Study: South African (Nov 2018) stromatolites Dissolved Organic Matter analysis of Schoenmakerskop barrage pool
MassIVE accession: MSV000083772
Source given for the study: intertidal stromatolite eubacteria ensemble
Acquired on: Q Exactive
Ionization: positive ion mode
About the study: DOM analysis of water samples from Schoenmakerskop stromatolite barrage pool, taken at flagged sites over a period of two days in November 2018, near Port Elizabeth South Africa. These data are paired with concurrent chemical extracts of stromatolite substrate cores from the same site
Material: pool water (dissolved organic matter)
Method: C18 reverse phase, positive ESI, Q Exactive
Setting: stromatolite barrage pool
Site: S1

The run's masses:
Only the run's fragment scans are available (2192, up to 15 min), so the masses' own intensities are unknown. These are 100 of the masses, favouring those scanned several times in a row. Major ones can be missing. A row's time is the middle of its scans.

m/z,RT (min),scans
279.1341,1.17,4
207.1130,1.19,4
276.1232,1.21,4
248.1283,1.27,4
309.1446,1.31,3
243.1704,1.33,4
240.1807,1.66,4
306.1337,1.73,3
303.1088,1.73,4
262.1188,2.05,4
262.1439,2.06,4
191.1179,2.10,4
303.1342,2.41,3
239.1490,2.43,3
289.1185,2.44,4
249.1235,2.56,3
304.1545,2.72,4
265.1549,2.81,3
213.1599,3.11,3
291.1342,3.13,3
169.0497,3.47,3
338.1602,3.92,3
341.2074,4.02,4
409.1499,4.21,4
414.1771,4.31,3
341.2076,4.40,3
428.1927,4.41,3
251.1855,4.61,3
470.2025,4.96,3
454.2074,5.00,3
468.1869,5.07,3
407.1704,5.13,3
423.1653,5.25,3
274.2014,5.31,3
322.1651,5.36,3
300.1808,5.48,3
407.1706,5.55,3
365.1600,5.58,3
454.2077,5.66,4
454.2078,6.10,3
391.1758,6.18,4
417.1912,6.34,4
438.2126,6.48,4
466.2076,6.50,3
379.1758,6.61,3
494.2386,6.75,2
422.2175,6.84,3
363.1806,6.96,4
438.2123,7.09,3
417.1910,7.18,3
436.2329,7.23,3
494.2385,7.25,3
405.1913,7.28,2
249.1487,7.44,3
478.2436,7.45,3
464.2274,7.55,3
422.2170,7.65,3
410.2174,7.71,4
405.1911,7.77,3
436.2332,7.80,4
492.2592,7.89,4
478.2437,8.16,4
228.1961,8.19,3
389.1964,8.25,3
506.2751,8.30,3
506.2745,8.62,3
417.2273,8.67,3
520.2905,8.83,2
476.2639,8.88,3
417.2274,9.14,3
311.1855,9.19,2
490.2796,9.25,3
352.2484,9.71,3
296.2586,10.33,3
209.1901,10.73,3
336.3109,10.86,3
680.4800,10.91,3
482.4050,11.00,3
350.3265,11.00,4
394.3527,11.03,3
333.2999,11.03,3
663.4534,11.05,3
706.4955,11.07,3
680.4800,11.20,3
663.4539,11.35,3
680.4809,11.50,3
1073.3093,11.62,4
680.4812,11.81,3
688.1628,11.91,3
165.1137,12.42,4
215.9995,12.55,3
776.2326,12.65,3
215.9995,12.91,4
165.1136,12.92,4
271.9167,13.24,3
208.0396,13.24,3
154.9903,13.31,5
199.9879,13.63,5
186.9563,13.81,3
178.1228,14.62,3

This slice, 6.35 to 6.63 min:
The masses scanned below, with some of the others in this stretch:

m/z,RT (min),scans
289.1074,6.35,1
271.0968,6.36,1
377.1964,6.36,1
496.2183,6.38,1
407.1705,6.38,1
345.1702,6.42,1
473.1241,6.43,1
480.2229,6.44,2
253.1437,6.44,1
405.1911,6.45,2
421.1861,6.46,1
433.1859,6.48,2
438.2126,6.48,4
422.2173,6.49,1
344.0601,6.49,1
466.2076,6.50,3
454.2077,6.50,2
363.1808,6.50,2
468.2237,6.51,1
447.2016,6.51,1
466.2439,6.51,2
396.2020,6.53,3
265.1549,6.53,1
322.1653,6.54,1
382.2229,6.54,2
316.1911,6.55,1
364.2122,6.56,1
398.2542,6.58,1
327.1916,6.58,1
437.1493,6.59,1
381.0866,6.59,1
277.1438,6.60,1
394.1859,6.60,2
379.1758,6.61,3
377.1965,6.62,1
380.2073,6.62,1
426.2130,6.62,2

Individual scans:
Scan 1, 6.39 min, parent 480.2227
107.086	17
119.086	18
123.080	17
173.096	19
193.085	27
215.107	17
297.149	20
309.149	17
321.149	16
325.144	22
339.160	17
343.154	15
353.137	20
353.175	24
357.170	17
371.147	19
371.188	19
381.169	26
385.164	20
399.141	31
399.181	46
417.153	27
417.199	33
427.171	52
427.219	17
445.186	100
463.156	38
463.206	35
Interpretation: Tentative composition C24H34NO9+.
Fragment ions:
107.086 = C8H11+
119.086 = C9H11+
123.080 = C8H11O+
173.096 = C12H13O+
193.085 = C11H13O3+
215.107 = C14H15O2+
297.149 = C19H21O3+
321.149 = C21H21O3+
343.154 = C20H23O5+
353.137 = C21H21O5+
353.175 = C22H25O4+
357.170 = C21H25O5+
381.169 = C23H25O5+
385.164 = C22H25O6+
399.181 = C23H27O6+
417.199 = C19H31NO9+•
427.219 = C21H33NO8+•
445.186 = C24H29O8+

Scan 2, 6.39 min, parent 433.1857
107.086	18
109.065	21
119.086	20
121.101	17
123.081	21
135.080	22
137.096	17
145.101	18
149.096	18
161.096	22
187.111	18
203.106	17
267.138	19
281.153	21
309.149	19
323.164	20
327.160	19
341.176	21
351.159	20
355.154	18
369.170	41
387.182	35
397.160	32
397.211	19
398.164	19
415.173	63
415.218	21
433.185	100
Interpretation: Likely formula C23H28O8 ([M+H]+, ion C23H29O8+).
Fragment ions:
107.086 = C8H11+
109.065 = C7H9O+
119.086 = C9H11+
121.101 = C9H13+
123.081 = C8H11O+
135.080 = C9H11O+
137.096 = C9H13O+
145.101 = C11H13+
149.096 = C10H13O+
161.096 = C11H13O+
187.111 = C13H15O+
203.106 = C13H15O2+
267.138 = C18H19O2+
281.153 = C19H21O2+
309.149 = C20H21O3+
323.164 = C21H23O3+
327.160 = C20H23O4+
341.176 = C21H25O4+
351.159 = C22H23O4+
355.154 = C21H23O5+
369.170 = C22H25O5+
433.185 = C23H29O8+ precursor

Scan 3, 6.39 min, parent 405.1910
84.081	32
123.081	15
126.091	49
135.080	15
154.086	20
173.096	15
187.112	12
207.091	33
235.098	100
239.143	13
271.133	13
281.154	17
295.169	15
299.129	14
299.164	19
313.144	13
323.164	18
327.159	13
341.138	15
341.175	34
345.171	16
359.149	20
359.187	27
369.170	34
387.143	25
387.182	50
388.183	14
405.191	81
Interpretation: Precursor loses 2 H2O to 369.170, C2H6O to 359.149, C2H4O2 to 345.171, CH2O2 + H2O to 341.175. By mass alone: 154.086 C8H12NO2+, 135.080 C9H11O+, 126.091 C7H12NO+, 123.081 C8H11O+, 84.081 C5H10N+. Possible markers: 84.081 (lysine or pipecolate immonium). Ranked ion formulas (unconfirmed): C23H25N4O3+ 0.14. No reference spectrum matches.

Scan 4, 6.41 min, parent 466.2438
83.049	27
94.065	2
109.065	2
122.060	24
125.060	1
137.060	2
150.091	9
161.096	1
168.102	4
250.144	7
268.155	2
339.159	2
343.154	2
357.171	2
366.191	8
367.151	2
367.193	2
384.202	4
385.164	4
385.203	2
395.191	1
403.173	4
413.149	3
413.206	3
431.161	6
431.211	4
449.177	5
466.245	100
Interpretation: Ion formula C24H36NO8+; adduct and structure open.
Fragment ions:
83.049 = C5H7O+
94.065 = C6H8N+
109.065 = C7H9O+
122.060 = C7H8NO+
125.060 = C7H9O2+
137.060 = C8H9O2+
150.091 = C9H12NO+
161.096 = C11H13O+
168.102 = C9H14NO2+
250.144 = C14H20NO3+
268.155 = C14H22NO4+
339.159 = C21H23O4+
357.171 = C21H25O5+
366.191 = C19H28NO6+
384.202 = C19H30NO7+
385.164 = C22H25O6+
413.206 = C20H31NO8+•
466.245 = C24H36NO8+ precursor

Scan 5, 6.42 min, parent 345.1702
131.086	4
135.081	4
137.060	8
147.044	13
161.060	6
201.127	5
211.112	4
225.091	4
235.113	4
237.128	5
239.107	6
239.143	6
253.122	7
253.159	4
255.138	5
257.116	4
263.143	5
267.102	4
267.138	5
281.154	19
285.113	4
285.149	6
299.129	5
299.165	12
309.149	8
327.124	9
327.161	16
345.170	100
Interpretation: Ion formula C20H25O5+; adduct and structure open.
Fragment ions:
131.086 = C10H11+
135.081 = C9H11O+
137.060 = C8H9O2+
147.044 = C9H7O2+
161.060 = C10H9O2+
201.127 = C14H17O+
211.112 = C15H15O+
225.091 = C15H13O2+
235.113 = C17H15O+
237.128 = C17H17O+
239.107 = C16H15O2+
239.143 = C17H19O+
253.122 = C17H17O2+
253.159 = C18H21O+
255.138 = C17H19O2+
257.116 = C16H17O3+
263.143 = C19H19O+
267.102 = C17H15O3+
267.138 = C18H19O2+
281.154 = C19H21O2+
285.149 = C18H21O3+
299.129 = C18H19O4+
299.165 = C19H23O3+
309.149 = C20H21O3+
345.170 = C20H25O5+ precursor

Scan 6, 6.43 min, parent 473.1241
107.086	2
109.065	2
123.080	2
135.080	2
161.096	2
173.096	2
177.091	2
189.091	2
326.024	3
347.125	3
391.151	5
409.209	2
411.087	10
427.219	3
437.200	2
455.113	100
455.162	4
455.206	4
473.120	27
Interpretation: Precursor loses H2O to 455.113. Ranked ion formulas (unconfirmed): C22H26NaO8S+ 0.40. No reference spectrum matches.

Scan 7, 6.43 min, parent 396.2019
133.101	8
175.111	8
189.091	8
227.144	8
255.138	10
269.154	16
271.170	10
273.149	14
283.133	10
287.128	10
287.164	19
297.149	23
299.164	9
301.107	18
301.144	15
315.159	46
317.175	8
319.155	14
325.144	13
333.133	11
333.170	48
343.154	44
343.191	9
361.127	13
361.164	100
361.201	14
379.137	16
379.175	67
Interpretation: Likely formula C20H26O7 ([M+NH4]+, ion C20H30NO7+).
Fragment ions:
133.101 = C10H13+
175.111 = C12H15O+
189.091 = C12H13O2+
227.144 = C16H19O+
255.138 = C17H19O2+
269.154 = C18H21O2+
271.170 = C18H23O2+
273.149 = C17H21O3+
283.133 = C18H19O3+
287.128 = C17H19O4+
287.164 = C18H23O3+
297.149 = C19H21O3+
299.164 = C19H23O3+
301.107 = C17H17O5+
301.144 = C18H21O4+
315.159 = C19H23O4+
317.175 = C19H25O4+
319.155 = C18H23O5+
325.144 = C20H21O4+
333.133 = C18H21O6+
333.170 = C19H25O5+
343.154 = C20H23O5+
361.164 = C20H25O6+
379.175 = C20H27O7+

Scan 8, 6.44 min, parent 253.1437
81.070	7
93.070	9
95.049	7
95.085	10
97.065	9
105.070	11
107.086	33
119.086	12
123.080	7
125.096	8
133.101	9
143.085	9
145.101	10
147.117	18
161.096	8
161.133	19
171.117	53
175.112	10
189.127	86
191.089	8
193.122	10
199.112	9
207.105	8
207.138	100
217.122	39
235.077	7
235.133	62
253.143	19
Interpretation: Ion formula C14H21O4+; adduct and structure open.
Fragment ions:
81.070 = C6H9+
93.070 = C7H9+
95.049 = C6H7O+
95.085 = C7H11+
97.065 = C6H9O+
105.070 = C8H9+
107.086 = C8H11+
119.086 = C9H11+
123.080 = C8H11O+
125.096 = C8H13O+
133.101 = C10H13+
143.085 = C11H11+
145.101 = C11H13+
147.117 = C11H15+
161.096 = C11H13O+
161.133 = C12H17+
171.117 = C13H15+
175.112 = C12H15O+
189.127 = C13H17O+
193.122 = C12H17O2+
199.112 = C14H15O+
207.138 = C13H19O2+
217.122 = C14H17O2+
235.133 = C14H19O3+
253.143 = C14H21O4+ precursor

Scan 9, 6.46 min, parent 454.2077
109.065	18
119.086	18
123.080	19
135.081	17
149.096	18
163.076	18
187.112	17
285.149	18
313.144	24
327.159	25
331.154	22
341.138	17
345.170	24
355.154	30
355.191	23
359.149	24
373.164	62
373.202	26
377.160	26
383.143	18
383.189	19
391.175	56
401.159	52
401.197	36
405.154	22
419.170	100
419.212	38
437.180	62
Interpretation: Likely formula C22H28O9 ([M+NH4]+, ion C22H32NO9+).
Fragment ions:
109.065 = C7H9O+
119.086 = C9H11+
123.080 = C8H11O+
135.081 = C9H11O+
149.096 = C10H13O+
163.076 = C10H11O2+
187.112 = C13H15O+
285.149 = C18H21O3+
313.144 = C19H21O4+
327.159 = C20H23O4+
331.154 = C19H23O5+
341.138 = C20H21O5+
345.170 = C20H25O5+
355.154 = C21H23O5+
359.149 = C20H23O6+
373.164 = C21H25O6+
377.160 = C20H25O7+
391.175 = C21H27O7+
401.159 = C22H25O7+
405.154 = C21H25O8+
419.170 = C22H27O8+
437.180 = C22H29O9+

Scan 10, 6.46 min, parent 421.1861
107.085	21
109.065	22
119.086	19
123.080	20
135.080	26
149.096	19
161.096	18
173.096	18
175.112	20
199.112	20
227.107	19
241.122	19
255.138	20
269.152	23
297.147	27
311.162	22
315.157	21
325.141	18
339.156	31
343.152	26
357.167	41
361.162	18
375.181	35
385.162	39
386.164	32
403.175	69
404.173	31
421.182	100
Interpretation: Precursor loses H2O to 403.175, CH2O2 to 375.181, C6H12O6 to 241.122. By mass alone: 149.096 C10H13O+, 135.080 C9H11O+, 123.080 C8H11O+, 119.086 C9H11+, 109.065 C7H9O+, 107.085 C8H11+. No confident formula. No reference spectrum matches.

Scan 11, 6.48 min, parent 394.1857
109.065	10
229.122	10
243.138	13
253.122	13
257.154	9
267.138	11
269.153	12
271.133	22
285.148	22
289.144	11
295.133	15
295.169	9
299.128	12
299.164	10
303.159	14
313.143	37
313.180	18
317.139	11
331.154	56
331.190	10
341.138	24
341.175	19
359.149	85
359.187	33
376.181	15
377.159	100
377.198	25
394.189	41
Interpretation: Likely formula C20H24O7 ([M+NH4]+, ion C20H28NO7+).
Fragment ions:
109.065 = C7H9O+
229.122 = C15H17O2+
243.138 = C16H19O2+
253.122 = C17H17O2+
257.154 = C17H21O2+
267.138 = C18H19O2+
269.153 = C18H21O2+
271.133 = C17H19O3+
285.148 = C18H21O3+
289.144 = C17H21O4+
295.133 = C19H19O3+
299.128 = C18H19O4+
299.164 = C19H23O3+
303.159 = C18H23O4+
313.143 = C19H21O4+
317.139 = C18H21O5+
331.154 = C19H23O5+
341.138 = C20H21O5+
359.149 = C20H23O6+
377.159 = C20H25O7+
394.189 = C20H28NO7+ precursor

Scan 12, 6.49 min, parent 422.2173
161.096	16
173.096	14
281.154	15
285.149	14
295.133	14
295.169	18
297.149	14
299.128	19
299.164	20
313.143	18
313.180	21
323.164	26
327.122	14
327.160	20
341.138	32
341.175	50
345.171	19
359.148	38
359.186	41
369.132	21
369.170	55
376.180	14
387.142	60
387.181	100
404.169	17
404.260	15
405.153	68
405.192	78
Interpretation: Likely formula C22H28O7 ([M+NH4]+, ion C22H32NO7+).
Fragment ions:
161.096 = C11H13O+
173.096 = C12H13O+
281.154 = C19H21O2+
285.149 = C18H21O3+
295.133 = C19H19O3+
295.169 = C20H23O2+
297.149 = C19H21O3+
299.164 = C19H23O3+
313.143 = C19H21O4+
313.180 = C20H25O3+
323.164 = C21H23O3+
327.122 = C19H19O5+
327.160 = C20H23O4+
341.138 = C20H21O5+
341.175 = C21H25O4+
345.171 = C20H25O5+
359.148 = C20H23O6+
359.186 = C21H27O5+
369.170 = C22H25O5+
387.181 = C22H27O6+

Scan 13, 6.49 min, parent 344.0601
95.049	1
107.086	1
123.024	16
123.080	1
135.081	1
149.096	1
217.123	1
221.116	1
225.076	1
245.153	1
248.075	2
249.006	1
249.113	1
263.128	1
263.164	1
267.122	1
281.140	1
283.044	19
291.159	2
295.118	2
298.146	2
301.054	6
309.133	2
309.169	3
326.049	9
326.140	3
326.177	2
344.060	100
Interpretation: Precursor loses H2O to 326.049, HNCO to 301.054. By mass alone: 135.081 C9H11O+, 123.080 C8H11O+, 107.086 C8H11+. No confident formula. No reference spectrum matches.

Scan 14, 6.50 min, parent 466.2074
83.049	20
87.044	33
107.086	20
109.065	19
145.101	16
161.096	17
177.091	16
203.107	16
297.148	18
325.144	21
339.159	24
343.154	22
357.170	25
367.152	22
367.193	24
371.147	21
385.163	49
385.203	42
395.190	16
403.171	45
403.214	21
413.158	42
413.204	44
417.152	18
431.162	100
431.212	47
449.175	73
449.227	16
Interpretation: Ion formula C23H32NO9+; adduct and structure open.
Fragment ions:
83.049 = C5H7O+
87.044 = C4H7O2+
107.086 = C8H11+
109.065 = C7H9O+
145.101 = C11H13+
161.096 = C11H13O+
177.091 = C11H13O2+
203.107 = C13H15O2+
297.148 = C19H21O3+
325.144 = C20H21O4+
339.159 = C21H23O4+
343.154 = C20H23O5+
357.170 = C21H25O5+
385.163 = C22H25O6+
413.204 = C20H31NO8+•

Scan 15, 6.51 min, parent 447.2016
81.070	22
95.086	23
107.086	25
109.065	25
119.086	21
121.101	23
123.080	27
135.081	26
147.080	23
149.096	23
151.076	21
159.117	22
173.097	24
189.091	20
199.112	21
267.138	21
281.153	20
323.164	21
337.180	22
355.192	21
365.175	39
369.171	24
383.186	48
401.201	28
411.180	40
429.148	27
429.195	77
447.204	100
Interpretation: Precursor loses 2 H2O to 411.180, CH2O2 + H2O to 383.186, C6H12O6 to 267.138. By mass alone: 159.117 C12H15+, 151.076 C9H11O2+, 149.096 C10H13O+, 135.081 C9H11O+, 123.080 C8H11O+, 121.101 C9H13+, 119.086 C9H11+, 109.065 C7H9O+, 107.086 C8H11+, 95.086 C7H11+, 81.070 C6H9+. No confident formula. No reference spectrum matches.

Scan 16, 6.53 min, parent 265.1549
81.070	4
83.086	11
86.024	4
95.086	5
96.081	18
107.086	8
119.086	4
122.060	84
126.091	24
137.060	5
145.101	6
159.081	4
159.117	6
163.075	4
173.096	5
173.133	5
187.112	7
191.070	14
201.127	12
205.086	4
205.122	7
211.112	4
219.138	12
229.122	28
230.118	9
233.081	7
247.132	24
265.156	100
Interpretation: Likely formula C14H20N2O3 ([M+H]+, ion C14H21N2O3+).
Fragment ions:
81.070 = C6H9+
83.086 = C6H11+
86.024 = C3H4NO2+
95.086 = C7H11+
96.081 = C6H10N+
107.086 = C8H11+
119.086 = C9H11+
122.060 = C7H8NO+
126.091 = C7H12NO+
137.060 = C8H9O2+
145.101 = C11H13+
159.081 = C11H11O+
159.117 = C12H15+
163.075 = C10H11O2+
173.096 = C12H13O+
173.133 = C13H17+
187.112 = C13H15O+
191.070 = C11H11O3+
205.086 = C12H13O3+
205.122 = C13H17O2+
230.118 = C14H16NO2+
265.156 = C14H21N2O3+ precursor

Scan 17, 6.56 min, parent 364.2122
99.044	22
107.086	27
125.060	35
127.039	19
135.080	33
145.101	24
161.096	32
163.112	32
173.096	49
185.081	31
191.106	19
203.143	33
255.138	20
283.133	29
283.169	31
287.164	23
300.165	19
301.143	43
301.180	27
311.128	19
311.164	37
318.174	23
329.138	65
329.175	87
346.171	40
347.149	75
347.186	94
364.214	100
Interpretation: Precursor loses NH3 to 347.186, H2O + NH3 to 329.175. By mass alone: 163.112 C11H15O+, 145.101 C11H13+, 135.080 C9H11O+, 127.039 C6H7O3+, 125.060 C7H9O2+, 107.086 C8H11+, 99.044 C5H7O2+. No confident formula. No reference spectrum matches.

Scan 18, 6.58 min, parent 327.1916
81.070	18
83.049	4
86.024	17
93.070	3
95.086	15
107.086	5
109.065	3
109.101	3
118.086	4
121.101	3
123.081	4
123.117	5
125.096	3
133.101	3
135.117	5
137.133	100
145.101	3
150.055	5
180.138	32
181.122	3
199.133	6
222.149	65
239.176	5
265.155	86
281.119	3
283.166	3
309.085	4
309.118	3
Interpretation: Ranked ion formulas (unconfirmed): C16H27N2O5+ 0.80. If right, neutral C16H26N2O5, [M+H]+. Assuming C16H27N2O5+: peaks explained: 265.155 C14H21N2O3+, 239.176 C13H23N2O2+, 222.149 C13H20NO2+, 199.133 C11H19O3+, 180.138 C11H18NO+, 150.055 C8H8NO2+, 137.133 C10H17+, 135.117 C10H15+, 123.117 C9H15+, 107.086 C8H11+, 95.086 C7H11+, 86.024 C3H4NO2+, 81.070 C6H9+. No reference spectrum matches.

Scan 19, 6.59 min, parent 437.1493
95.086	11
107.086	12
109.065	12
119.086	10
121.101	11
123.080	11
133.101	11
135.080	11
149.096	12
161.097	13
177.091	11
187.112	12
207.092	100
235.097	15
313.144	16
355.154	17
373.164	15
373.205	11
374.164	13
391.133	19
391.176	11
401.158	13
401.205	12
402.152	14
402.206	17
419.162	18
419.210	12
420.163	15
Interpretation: Tentatively Losartan carboxylic acid, CCCCc1nc(Cl)c(C(=O)O)n1Cc1ccc(-c2ccccc2-c2nn[nH]n2)cc1 (C22H21ClN6O2, [M+H]+). Class: Azoles.
Chance of each structure for C22H21ClN6O2 [M+H]+:
0.57 Losartan carboxylic acid, CCCCc1nc(Cl)c(C(=O)O)n1Cc1ccc(-c2ccccc2-c2nn[nH]n2)cc1
0.43 other
Fragment ions:
95.086 = C7H11+
107.086 = C8H11+
109.065 = C7H9O+
119.086 = C9H11+
121.101 = C9H13+
123.080 = C8H11O+
133.101 = C10H13+
135.080 = C9H11O+
149.096 = C10H13O+
161.097 = C11H13O+
187.112 = C13H15O+
207.092 = C14H11N2+
313.144 = C20H17N4+

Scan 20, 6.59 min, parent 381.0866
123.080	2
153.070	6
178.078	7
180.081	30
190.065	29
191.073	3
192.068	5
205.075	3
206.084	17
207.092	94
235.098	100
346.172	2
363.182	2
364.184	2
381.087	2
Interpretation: Tentatively O=C(O)c1c(Cl)ncn1Cc1ccc(-c2ccccc2-c2nn[nH]n2)cc1 or a related isomer (C18H13ClN6O2, [M+H]+).
Chance of each structure for C18H13ClN6O2 [M+H]+:
0.18 O=C(O)c1c(Cl)ncn1Cc1ccc(-c2ccccc2-c2nn[nH]n2)cc1
0.03 O=c1[nH]c(=O)n(Cc2ccc(-c3ccccc3-c3nn[nH]n3)cc2)cc1Cl (in silico)
0.79 other
Fragment ions:
153.070 = C12H9+
180.081 = C13H10N+
190.065 = C14H8N+
206.084 = C14H10N2+•
207.092 = C14H11N2+
235.098 = C14H11N4+
381.087 = C18H14ClN6O2+ precursor

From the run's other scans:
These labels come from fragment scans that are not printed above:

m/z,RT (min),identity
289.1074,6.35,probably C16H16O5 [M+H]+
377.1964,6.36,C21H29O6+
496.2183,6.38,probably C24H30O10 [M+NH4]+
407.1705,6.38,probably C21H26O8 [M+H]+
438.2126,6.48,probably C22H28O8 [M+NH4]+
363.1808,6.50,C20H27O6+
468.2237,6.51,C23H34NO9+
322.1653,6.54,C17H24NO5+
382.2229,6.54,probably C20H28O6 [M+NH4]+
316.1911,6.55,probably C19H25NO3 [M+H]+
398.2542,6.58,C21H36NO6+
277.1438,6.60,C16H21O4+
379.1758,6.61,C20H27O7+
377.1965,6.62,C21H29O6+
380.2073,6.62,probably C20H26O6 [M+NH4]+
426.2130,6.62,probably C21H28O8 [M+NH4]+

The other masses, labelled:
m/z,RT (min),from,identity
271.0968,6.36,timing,probably [M+H-H2O]+ of the molecule that gives 289.1074 (C16H16O5)
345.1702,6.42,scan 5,C20H25O5+
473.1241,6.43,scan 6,unknown
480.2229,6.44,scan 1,tentatively C24H34NO9+
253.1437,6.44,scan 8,C14H21O4+
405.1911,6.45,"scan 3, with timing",probably [M+H]+ of the molecule that gives 422.2173 (C22H28O7)
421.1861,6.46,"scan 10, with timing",probably [M+H]+ of the molecule that gives 438.2126 (C22H28O8)
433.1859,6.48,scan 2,probably C23H28O8 [M+H]+
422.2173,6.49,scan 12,probably C22H28O7 [M+NH4]+
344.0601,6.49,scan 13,unknown
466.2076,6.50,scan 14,C23H32NO9+
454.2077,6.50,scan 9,probably C22H28O9 [M+NH4]+
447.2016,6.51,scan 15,unknown
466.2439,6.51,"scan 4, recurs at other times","C24H36NO8+ (perhaps background, or a peak's tail)"
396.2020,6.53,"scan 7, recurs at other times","probably C20H26O7 [M+NH4]+ (perhaps background, or a peak's tail)"
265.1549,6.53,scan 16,probably C14H20N2O3 [M+H]+
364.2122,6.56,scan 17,unknown
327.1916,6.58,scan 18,unknown
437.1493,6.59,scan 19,"tentatively Losartan carboxylic acid, C22H21ClN6O2 [M+H]+"
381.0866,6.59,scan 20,"tentatively O=C(O)c1c(Cl)ncn1Cc1ccc(-c2ccccc2-c2nn[nH]n2)cc1 or an isomer, C18H13ClN6O2 [M+H]+"
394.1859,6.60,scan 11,probably C20H24O7 [M+NH4]+

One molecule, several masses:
- At 6.35 min, 2 masses probably come from one molecule, C16H16O5: 289.1074 [M+H]+ and 271.0968 [M+H-H2O]+.
- At 6.48 min, 2 masses probably come from one molecule, C22H28O8: 438.2126 [M+NH4]+ and 421.1861 [M+H]+.
- At 6.49 min, 2 masses probably come from one molecule, C22H28O7: 422.2173 [M+NH4]+ and 405.1911 [M+H]+.